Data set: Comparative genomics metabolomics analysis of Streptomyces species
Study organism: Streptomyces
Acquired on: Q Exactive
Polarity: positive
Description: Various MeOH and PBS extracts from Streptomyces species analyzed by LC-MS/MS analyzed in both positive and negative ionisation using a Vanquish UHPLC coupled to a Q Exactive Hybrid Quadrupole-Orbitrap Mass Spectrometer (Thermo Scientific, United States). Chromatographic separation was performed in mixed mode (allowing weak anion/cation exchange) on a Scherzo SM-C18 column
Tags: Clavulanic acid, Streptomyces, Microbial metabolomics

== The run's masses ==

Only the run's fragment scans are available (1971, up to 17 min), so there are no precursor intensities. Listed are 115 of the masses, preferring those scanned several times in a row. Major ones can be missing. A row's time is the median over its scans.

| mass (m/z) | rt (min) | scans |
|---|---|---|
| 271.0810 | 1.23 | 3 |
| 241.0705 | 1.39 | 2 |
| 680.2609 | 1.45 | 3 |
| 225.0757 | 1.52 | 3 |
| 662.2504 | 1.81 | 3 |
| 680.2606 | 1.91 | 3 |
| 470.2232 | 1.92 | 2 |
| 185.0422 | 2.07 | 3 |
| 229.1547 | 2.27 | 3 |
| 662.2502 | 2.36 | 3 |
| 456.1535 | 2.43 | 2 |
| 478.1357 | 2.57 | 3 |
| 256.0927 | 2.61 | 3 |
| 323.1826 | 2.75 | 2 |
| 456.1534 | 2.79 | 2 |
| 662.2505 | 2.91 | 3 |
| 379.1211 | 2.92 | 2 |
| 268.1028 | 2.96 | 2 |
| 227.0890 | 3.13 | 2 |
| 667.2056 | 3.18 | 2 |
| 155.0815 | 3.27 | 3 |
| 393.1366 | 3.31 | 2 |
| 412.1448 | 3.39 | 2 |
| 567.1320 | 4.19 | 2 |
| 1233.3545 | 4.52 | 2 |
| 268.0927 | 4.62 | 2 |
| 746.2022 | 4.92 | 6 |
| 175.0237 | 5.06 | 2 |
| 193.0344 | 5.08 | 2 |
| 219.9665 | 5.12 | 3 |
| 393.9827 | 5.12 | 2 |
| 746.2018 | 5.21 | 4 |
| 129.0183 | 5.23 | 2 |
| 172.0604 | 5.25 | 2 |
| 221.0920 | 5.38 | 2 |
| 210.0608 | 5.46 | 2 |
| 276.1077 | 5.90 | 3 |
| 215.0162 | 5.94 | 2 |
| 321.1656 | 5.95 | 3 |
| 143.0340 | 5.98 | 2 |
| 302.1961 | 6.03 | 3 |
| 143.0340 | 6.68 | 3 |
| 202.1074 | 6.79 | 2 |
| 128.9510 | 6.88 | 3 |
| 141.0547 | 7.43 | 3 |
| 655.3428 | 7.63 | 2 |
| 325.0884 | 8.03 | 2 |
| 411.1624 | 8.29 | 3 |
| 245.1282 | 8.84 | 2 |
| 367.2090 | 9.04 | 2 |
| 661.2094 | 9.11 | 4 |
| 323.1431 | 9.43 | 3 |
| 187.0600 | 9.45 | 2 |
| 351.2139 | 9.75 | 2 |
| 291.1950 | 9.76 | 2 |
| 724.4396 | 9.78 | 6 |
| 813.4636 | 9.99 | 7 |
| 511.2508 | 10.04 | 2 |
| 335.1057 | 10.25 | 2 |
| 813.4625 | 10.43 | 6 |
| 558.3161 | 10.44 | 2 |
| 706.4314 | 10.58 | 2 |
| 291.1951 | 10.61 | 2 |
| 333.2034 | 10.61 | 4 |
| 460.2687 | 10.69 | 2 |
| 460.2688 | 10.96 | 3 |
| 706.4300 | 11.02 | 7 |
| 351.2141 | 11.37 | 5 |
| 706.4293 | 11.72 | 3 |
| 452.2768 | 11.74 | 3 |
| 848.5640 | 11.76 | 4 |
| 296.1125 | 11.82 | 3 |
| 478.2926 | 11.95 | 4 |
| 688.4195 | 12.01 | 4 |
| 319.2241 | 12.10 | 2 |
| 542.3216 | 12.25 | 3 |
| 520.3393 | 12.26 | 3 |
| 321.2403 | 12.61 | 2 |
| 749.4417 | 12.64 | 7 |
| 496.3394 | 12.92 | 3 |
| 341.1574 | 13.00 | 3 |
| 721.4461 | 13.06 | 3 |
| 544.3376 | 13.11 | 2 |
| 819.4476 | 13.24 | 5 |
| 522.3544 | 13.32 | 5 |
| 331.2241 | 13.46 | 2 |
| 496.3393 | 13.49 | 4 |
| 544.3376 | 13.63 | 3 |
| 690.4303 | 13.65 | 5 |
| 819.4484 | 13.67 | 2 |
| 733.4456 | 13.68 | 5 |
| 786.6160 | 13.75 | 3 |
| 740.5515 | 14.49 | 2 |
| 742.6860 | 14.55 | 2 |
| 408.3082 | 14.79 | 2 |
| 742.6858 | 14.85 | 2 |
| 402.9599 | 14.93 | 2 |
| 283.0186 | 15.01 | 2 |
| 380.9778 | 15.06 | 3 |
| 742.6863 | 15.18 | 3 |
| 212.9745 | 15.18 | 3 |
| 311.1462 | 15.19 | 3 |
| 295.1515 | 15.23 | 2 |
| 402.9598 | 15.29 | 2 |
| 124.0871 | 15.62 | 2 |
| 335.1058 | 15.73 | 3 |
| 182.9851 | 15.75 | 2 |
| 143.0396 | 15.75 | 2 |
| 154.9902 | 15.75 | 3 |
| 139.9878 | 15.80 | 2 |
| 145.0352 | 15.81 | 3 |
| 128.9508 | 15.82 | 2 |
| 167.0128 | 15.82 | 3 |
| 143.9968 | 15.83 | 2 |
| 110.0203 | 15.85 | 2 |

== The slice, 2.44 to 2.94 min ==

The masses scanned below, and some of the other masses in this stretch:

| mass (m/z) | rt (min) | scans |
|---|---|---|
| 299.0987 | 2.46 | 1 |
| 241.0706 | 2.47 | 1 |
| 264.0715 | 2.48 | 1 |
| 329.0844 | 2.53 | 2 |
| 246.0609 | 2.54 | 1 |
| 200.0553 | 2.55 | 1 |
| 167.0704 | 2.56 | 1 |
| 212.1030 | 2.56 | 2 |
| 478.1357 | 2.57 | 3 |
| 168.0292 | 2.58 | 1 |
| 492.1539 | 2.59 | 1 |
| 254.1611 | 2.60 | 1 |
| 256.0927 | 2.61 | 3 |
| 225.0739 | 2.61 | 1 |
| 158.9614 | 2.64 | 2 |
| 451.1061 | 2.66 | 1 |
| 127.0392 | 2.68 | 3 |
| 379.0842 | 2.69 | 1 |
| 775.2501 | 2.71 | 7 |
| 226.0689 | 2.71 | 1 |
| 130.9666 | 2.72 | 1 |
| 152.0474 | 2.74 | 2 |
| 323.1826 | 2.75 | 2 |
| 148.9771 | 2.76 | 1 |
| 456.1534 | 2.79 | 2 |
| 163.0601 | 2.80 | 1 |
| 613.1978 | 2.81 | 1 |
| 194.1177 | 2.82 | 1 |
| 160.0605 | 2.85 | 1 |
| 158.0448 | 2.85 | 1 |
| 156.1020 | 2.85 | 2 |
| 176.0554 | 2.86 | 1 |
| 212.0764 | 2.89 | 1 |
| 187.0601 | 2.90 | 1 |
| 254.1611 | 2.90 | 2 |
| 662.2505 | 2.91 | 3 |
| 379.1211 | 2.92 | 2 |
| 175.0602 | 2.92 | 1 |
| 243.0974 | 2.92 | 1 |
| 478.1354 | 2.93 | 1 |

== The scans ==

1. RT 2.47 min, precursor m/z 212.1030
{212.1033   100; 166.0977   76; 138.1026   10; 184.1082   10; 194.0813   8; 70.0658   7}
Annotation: C9H14N3O3+; most likely C9H13N3O3 as [M+H]+. No structure assigned. Class: Carboxylic acids and derivatives.
Annotated peaks:
  70.0658 C4H8N+ loss of C5H6N2O3
  138.1026 C7H12N3+ loss of C2H2O3
  166.0977 C8H12N3O+ loss of CH2O2
  184.1082 C8H14N3O2+ loss of CO
  212.1033 C9H14N3O3+ (precursor)

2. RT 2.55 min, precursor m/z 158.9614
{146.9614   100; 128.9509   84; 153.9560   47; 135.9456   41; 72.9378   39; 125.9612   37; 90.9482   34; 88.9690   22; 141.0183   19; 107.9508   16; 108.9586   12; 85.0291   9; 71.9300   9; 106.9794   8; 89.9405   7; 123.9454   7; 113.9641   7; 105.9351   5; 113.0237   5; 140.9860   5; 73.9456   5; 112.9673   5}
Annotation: Likely salt cluster ion.

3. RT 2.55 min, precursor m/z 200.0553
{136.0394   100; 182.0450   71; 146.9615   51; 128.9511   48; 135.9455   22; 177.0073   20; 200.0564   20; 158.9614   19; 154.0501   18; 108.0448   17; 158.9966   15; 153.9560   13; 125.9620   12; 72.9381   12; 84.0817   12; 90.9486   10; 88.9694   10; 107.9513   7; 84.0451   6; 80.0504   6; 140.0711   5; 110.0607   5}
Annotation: C8H10NO5+; most likely C8H9NO5 as [M+H]+. No structure assigned.
Annotated peaks:
  80.0504 C5H6N+ loss of C3H4O5
  84.0451 C4H6NO+ loss of C4H4O4
  84.0817 C5H10N+ loss of C3O5
  108.0448 C6H6NO+ loss of C2H4O4
  110.0607 C6H8NO+ loss of C2H2O4
  136.0394 C7H6NO2+ loss of CH2O2 + H2O
  154.0501 C7H8NO3+ loss of CH2O2
  182.0450 C8H8NO4+ loss of H2O
  200.0564 C8H10NO5+ (precursor)

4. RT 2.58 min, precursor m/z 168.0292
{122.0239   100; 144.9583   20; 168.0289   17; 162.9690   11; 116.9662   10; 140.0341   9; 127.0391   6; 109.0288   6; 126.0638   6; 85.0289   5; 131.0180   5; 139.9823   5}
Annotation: Tentatively 2,6-Pyridinedicarboxylic acid, O=C(O)c1cccc(C(=O)O)n1 (C7H5NO4, [M+H]+).
Ranked candidates for C7H5NO4 [M+H]+:
  2,6-Pyridinedicarboxylic acid, O=C(O)c1cccc(C(=O)O)n1: 56%
  Lutidinic acid, O=C(O)c1ccnc(C(=O)O)c1: 6%
  Dinicotinic acid, O=C(O)c1cncc(C(=O)O)c1: 4%
  isocinchomeronic acid, O=C(O)c1ccc(C(=O)O)nc1: 3%
  none of these: 31%
Annotated peaks:
  85.0289 C4H5O2+ loss of C3HNO2
  109.0288 C6H5O2+ loss of CHNO2
  122.0239 C6H4NO2+ loss of CH2O2
  140.0341 C6H6NO3+ loss of CO
  168.0289 C7H6NO4+ (precursor)

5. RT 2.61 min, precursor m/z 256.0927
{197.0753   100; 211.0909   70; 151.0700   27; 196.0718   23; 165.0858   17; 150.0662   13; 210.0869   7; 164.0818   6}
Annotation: Ion formula probably C10H14N3O5+. Another ion of the same compound would help confirm this. Some main peaks are unassigned, so the spectrum may be mixed.

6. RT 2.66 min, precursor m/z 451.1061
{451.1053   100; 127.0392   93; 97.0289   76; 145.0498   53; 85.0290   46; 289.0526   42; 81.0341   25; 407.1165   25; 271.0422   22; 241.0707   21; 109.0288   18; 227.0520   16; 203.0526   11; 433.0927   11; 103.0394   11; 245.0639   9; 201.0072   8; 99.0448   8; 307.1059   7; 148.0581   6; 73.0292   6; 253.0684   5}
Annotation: Small ions: 145.0498 C6H9O4+, 127.0392 C6H7O3+, 109.0288 C6H5O2+, 103.0394 C4H7O3+, 99.0448 C5H7O2+, 97.0289 C5H5O2+, 85.0290 C4H5O2+, 81.0341 C5H5O+. No formula scored well. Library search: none. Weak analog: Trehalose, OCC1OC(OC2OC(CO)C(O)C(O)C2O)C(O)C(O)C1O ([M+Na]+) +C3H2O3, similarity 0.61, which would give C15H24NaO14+.

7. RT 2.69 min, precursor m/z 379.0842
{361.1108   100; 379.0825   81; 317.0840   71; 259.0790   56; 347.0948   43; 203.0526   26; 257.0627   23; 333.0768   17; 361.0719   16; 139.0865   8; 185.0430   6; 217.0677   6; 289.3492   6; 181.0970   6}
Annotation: Ion formula probably C12H20NaO12+.

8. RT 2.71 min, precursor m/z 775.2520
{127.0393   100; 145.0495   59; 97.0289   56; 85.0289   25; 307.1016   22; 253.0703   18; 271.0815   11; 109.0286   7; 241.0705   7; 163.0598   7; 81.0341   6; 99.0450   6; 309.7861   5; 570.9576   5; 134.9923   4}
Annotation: Ion formula probably C30H47O23+.
Ranked candidates:
  OCC1OC(OC2C3COC2C(O)C(OC2C(O)C(CO)OC(OC4C5COC4C(O)C(O)O5)C2O)O3)C(O)C(OC2OC3COC(C3O)C2O)C1O as [M+H]+: 18%
  OCC1OC(OC2C3COC2C(O)C(OC2C(O)C(CO)OC(OC4C5COC4C(O)C(OC4C(O)C(O)OC(CO)C4O)O5)C2O)O3)C(O)C(O)C1O as [M+H-H2O]+: 5%
  none of these: 77%
Annotated peaks:
  81.0341 C5H5O+
  85.0289 C4H5O2+
  97.0289 C5H5O2+
  99.0450 C5H7O2+
  109.0286 C6H5O2+
  127.0393 C6H7O3+
  134.9923 C3H3O6+
  145.0495 C6H9O4+
  163.0598 C6H11O5+
  241.0705 C11H13O6+
  271.0815 C12H15O7+

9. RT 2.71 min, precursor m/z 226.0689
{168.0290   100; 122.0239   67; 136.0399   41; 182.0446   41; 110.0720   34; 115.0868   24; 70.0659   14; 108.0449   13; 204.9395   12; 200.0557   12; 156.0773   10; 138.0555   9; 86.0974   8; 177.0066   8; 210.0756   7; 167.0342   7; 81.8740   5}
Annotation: Ion formula probably C8H13NNaO5+. Another ion of the same compound would help confirm this.

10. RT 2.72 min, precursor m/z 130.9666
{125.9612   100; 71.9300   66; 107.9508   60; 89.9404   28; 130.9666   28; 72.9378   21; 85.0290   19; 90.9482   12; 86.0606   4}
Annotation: Likely inorganic or metal-containing ion.

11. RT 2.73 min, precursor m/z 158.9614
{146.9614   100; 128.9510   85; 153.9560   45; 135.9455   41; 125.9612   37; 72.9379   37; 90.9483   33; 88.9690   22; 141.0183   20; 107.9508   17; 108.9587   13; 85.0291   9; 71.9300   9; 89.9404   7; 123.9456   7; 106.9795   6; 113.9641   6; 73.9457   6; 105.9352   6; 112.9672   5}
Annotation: Likely salt cluster ion.

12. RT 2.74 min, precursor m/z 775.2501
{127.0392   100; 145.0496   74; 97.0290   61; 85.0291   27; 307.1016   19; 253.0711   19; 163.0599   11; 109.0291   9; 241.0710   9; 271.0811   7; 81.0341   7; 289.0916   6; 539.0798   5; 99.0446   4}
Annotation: Ion formula probably C30H47O23+.
Ranked candidates:
  OCC1OC(OC2C3COC2C(O)C(OC2C(O)C(CO)OC(OC4C5COC4C(O)C(O)O5)C2O)O3)C(O)C(OC2OC3COC(C3O)C2O)C1O as [M+H]+: 18%
  OCC1OC(OC2C3COC2C(O)C(OC2C(O)C(CO)OC(OC4C5COC4C(O)C(OC4C(O)C(O)OC(CO)C4O)O5)C2O)O3)C(O)C(O)C1O as [M+H-H2O]+: 5%
  none of these: 77%
Annotated peaks:
  81.0341 C5H5O+
  85.0291 C4H5O2+
  97.0290 C5H5O2+
  99.0446 C5H7O2+
  109.0291 C6H5O2+
  127.0392 C6H7O3+
  145.0496 C6H9O4+
  163.0599 C6H11O5+
  241.0710 C11H13O6+
  253.0711 C12H13O6+
  271.0811 C12H15O7+
  289.0916 C12H17O8+

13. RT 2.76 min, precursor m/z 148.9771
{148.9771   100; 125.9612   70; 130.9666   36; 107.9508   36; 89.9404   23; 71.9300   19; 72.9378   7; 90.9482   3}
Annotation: Likely inorganic or metal-containing ion.

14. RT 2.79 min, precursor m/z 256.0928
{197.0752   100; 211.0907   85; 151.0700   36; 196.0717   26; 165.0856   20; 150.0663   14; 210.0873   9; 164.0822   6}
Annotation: Ion formula probably C10H14N3O5+. Another ion of the same compound would help confirm this. Some main peaks are unassigned, so the spectrum may be mixed.

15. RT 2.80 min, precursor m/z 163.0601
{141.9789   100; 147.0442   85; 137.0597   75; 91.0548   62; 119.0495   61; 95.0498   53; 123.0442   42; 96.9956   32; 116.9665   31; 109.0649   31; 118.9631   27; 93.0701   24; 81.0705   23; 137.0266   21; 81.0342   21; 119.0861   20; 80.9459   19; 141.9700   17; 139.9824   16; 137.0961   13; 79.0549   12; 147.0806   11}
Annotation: Ion formula probably C6H11O5+. A better scan would help confirm this. Some main peaks are unassigned, so the spectrum may be mixed.

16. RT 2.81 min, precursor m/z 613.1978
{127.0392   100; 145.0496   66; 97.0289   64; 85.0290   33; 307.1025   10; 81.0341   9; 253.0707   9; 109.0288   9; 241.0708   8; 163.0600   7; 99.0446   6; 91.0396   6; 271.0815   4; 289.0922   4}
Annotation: Ion formula probably C24H37O18+.
Annotated peaks:
  81.0341 C5H5O+
  85.0290 C4H5O2+
  91.0396 C3H7O3+
  97.0289 C5H5O2+
  99.0446 C5H7O2+
  109.0288 C6H5O2+
  127.0392 C6H7O3+
  145.0496 C6H9O4+
  163.0600 C6H11O5+
  241.0708 C11H13O6+
  253.0707 C12H13O6+
  271.0815 C12H15O7+
  289.0922 C12H17O8+
  307.1025 C12H19O9+

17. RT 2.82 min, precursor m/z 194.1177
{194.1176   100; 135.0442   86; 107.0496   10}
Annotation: Composition C11H16NO2+; not identified further.
Annotated peaks:
  107.0496 C7H7O+ loss of C4H9NO
  135.0442 C8H7O2+ loss of C3H9N
  194.1176 C11H16NO2+ (precursor)

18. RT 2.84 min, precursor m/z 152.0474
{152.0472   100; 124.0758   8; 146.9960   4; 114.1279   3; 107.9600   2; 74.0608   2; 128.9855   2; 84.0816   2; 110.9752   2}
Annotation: No formula scored well. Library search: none.

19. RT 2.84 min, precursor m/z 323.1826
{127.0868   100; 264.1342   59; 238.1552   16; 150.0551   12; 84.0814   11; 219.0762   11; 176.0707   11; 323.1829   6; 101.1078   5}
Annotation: Ion formula probably C14H23N6O3+.
Annotated peaks:
  84.0814 C5H10N+
  101.1078 C5H13N2+
  127.0868 C6H11N2O+ loss of C8H12N4O2
  150.0551 C8H8NO2+ loss of C6H15N5O
  176.0707 C10H10NO2+ loss of C4H13N5O
  219.0762 C11H11N2O3+ loss of C3H12N4
  238.1552 C12H20N3O2+ loss of C2H3N3O
  264.1342 C13H18N3O3+ loss of CH5N3
  323.1829 C14H23N6O3+ (precursor)

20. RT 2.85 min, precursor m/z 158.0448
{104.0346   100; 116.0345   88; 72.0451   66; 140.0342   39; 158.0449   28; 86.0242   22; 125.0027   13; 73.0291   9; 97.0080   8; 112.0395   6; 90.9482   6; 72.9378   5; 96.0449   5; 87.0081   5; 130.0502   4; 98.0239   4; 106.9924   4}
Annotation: Composition C6H8NO4+; not identified further.
Annotated peaks:
  72.0451 C3H6NO+ loss of C3H2O3
  73.0291 C3H5O2+ loss of C3H3NO2
  86.0242 C3H4NO2+ loss of C3H4O2
  87.0081 C3H3O3+ loss of C3H5NO
  96.0449 C5H6NO+ loss of CH2O3
  98.0239 C4H4NO2+ loss of C2H4O2
  104.0346 C3H6NO3+ loss of C3H2O
  112.0395 C5H6NO2+ loss of CH2O2
  116.0345 C4H6NO3+ loss of C2H2O
  130.0502 C5H8NO3+ loss of CO
  140.0342 C6H6NO3+ loss of H2O
  158.0449 C6H8NO4+ (precursor)

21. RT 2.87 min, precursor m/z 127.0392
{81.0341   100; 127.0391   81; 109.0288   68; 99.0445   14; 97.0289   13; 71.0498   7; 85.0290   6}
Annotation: Composition C6H7O3+; not identified further.
Annotated peaks:
  71.0498 C4H7O+ loss of C2O2
  81.0341 C5H5O+ loss of CH2O2
  85.0290 C4H5O2+ loss of C2H2O
  97.0289 C5H5O2+ loss of CH2O
  99.0445 C5H7O2+ loss of CO
  109.0288 C6H5O2+ loss of H2O
  127.0391 C6H7O3+ (precursor)

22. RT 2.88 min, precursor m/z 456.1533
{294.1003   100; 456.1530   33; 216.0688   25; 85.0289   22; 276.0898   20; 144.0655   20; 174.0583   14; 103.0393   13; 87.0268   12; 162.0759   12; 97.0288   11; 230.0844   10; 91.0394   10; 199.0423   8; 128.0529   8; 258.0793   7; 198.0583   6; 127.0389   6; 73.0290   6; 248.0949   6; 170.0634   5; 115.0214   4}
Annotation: Ion formula probably C17H30NO11S+.
Annotated peaks:
  73.0290 C3H5O2+
  85.0289 C4H5O2+
  87.0268 C4H7S+
  91.0394 C3H7O3+
  97.0288 C5H5O2+
  103.0393 C4H7O3+
  115.0214 C5H7OS+
  127.0389 C6H7O3+
  128.0529 C6H10NS+
  144.0655 C6H10NO3+
  162.0759 C6H12NO4+
  170.0634 C8H12NOS+
  174.0583 C7H12NO2S+
  198.0583 C9H12NO2S+
  216.0688 C9H14NO3S+
  230.0844 C10H16NO3S+
  248.0949 C10H18NO4S+
  258.0793 C11H16NO4S+ loss of C6H14O7
  456.1530 C17H30NO11S+ (precursor)

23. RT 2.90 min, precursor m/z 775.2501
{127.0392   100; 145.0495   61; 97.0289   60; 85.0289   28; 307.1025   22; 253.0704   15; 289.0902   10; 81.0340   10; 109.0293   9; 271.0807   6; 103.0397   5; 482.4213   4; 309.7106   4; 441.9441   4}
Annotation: Ion formula probably C30H47O23+.
Ranked candidates:
  OCC1OC(OC2C3COC2C(O)C(OC2C(O)C(CO)OC(OC4C5COC4C(O)C(O)O5)C2O)O3)C(O)C(OC2OC3COC(C3O)C2O)C1O as [M+H]+: 18%
  OCC1OC(OC2C3COC2C(O)C(OC2C(O)C(CO)OC(OC4C5COC4C(O)C(OC4C(O)C(O)OC(CO)C4O)O5)C2O)O3)C(O)C(O)C1O as [M+H-H2O]+: 5%
  none of these: 77%
Annotated peaks:
  81.0340 C5H5O+
  85.0289 C4H5O2+
  97.0289 C5H5O2+
  103.0397 C4H7O3+
  109.0293 C6H5O2+
  127.0392 C6H7O3+
  145.0495 C6H9O4+
  253.0704 C12H13O6+
  307.1025 C12H19O9+

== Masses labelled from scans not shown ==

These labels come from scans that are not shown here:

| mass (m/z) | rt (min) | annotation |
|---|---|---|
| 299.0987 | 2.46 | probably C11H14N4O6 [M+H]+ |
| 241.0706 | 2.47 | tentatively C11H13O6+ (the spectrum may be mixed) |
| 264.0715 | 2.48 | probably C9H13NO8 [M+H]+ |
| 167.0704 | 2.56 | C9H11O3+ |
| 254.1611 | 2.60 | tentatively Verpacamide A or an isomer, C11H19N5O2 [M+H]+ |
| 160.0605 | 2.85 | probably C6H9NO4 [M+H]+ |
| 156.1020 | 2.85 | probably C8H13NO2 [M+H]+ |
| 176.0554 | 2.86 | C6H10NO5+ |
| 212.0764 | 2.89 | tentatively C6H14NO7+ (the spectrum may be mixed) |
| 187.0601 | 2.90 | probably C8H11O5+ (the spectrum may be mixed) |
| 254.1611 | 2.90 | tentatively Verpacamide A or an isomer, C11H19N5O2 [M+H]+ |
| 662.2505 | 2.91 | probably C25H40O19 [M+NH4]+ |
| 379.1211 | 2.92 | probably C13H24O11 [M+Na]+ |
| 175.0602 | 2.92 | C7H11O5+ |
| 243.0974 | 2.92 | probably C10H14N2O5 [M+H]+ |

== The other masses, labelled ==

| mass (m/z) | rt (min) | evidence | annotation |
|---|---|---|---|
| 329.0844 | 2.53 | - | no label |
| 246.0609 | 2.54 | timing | probably [M+H-H2O]+ of the molecule that gives 264.0715 (C9H13NO8) |
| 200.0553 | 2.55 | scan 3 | probably C8H9NO5 [M+H]+ |
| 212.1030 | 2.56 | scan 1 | probably C9H13N3O3 [M+H]+ |
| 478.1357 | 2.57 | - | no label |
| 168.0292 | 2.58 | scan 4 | tentatively 2,6-Pyridinedicarboxylic acid, C7H5NO4 [M+H]+ |
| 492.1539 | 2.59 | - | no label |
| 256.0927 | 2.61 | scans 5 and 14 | tentatively C10H14N3O5+ (the spectrum may be mixed) |
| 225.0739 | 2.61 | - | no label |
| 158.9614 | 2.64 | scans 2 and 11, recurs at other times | probably a salt cluster ion (perhaps background, or a peak's tail) |
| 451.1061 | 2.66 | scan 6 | no label |
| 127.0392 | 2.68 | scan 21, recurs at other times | C6H7O3+ (perhaps background, or a peak's tail) |
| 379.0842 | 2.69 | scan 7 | tentatively C12H20NaO12+ |
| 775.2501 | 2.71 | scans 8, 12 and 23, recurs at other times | tentatively C30H47O23+ (perhaps background, or a peak's tail) |
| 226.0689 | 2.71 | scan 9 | tentatively C8H13NNaO5+ |
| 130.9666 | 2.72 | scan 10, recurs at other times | probably an inorganic or metal-containing ion (perhaps background, or a peak's tail) |
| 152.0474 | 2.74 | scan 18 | no label |
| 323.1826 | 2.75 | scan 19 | tentatively C14H23N6O3+ |
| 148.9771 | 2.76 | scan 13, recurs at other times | probably an inorganic or metal-containing ion (perhaps background, or a peak's tail) |
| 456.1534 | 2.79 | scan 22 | tentatively C17H30NO11S+ |
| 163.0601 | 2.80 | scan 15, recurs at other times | tentatively C6H11O5+ (the spectrum may be mixed) (perhaps background, or a peak's tail) |
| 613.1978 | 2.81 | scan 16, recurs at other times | tentatively C24H37O18+ (perhaps background, or a peak's tail) |
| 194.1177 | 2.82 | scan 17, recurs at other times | C11H16NO2+ (perhaps background, or a peak's tail) |
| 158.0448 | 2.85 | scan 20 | C6H8NO4+ |
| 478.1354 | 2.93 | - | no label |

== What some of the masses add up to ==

- At 2.48 min, 2 masses probably come from one molecule, C9H13NO8: 264.0715 [M+H]+ and 246.0609 [M+H-H2O]+.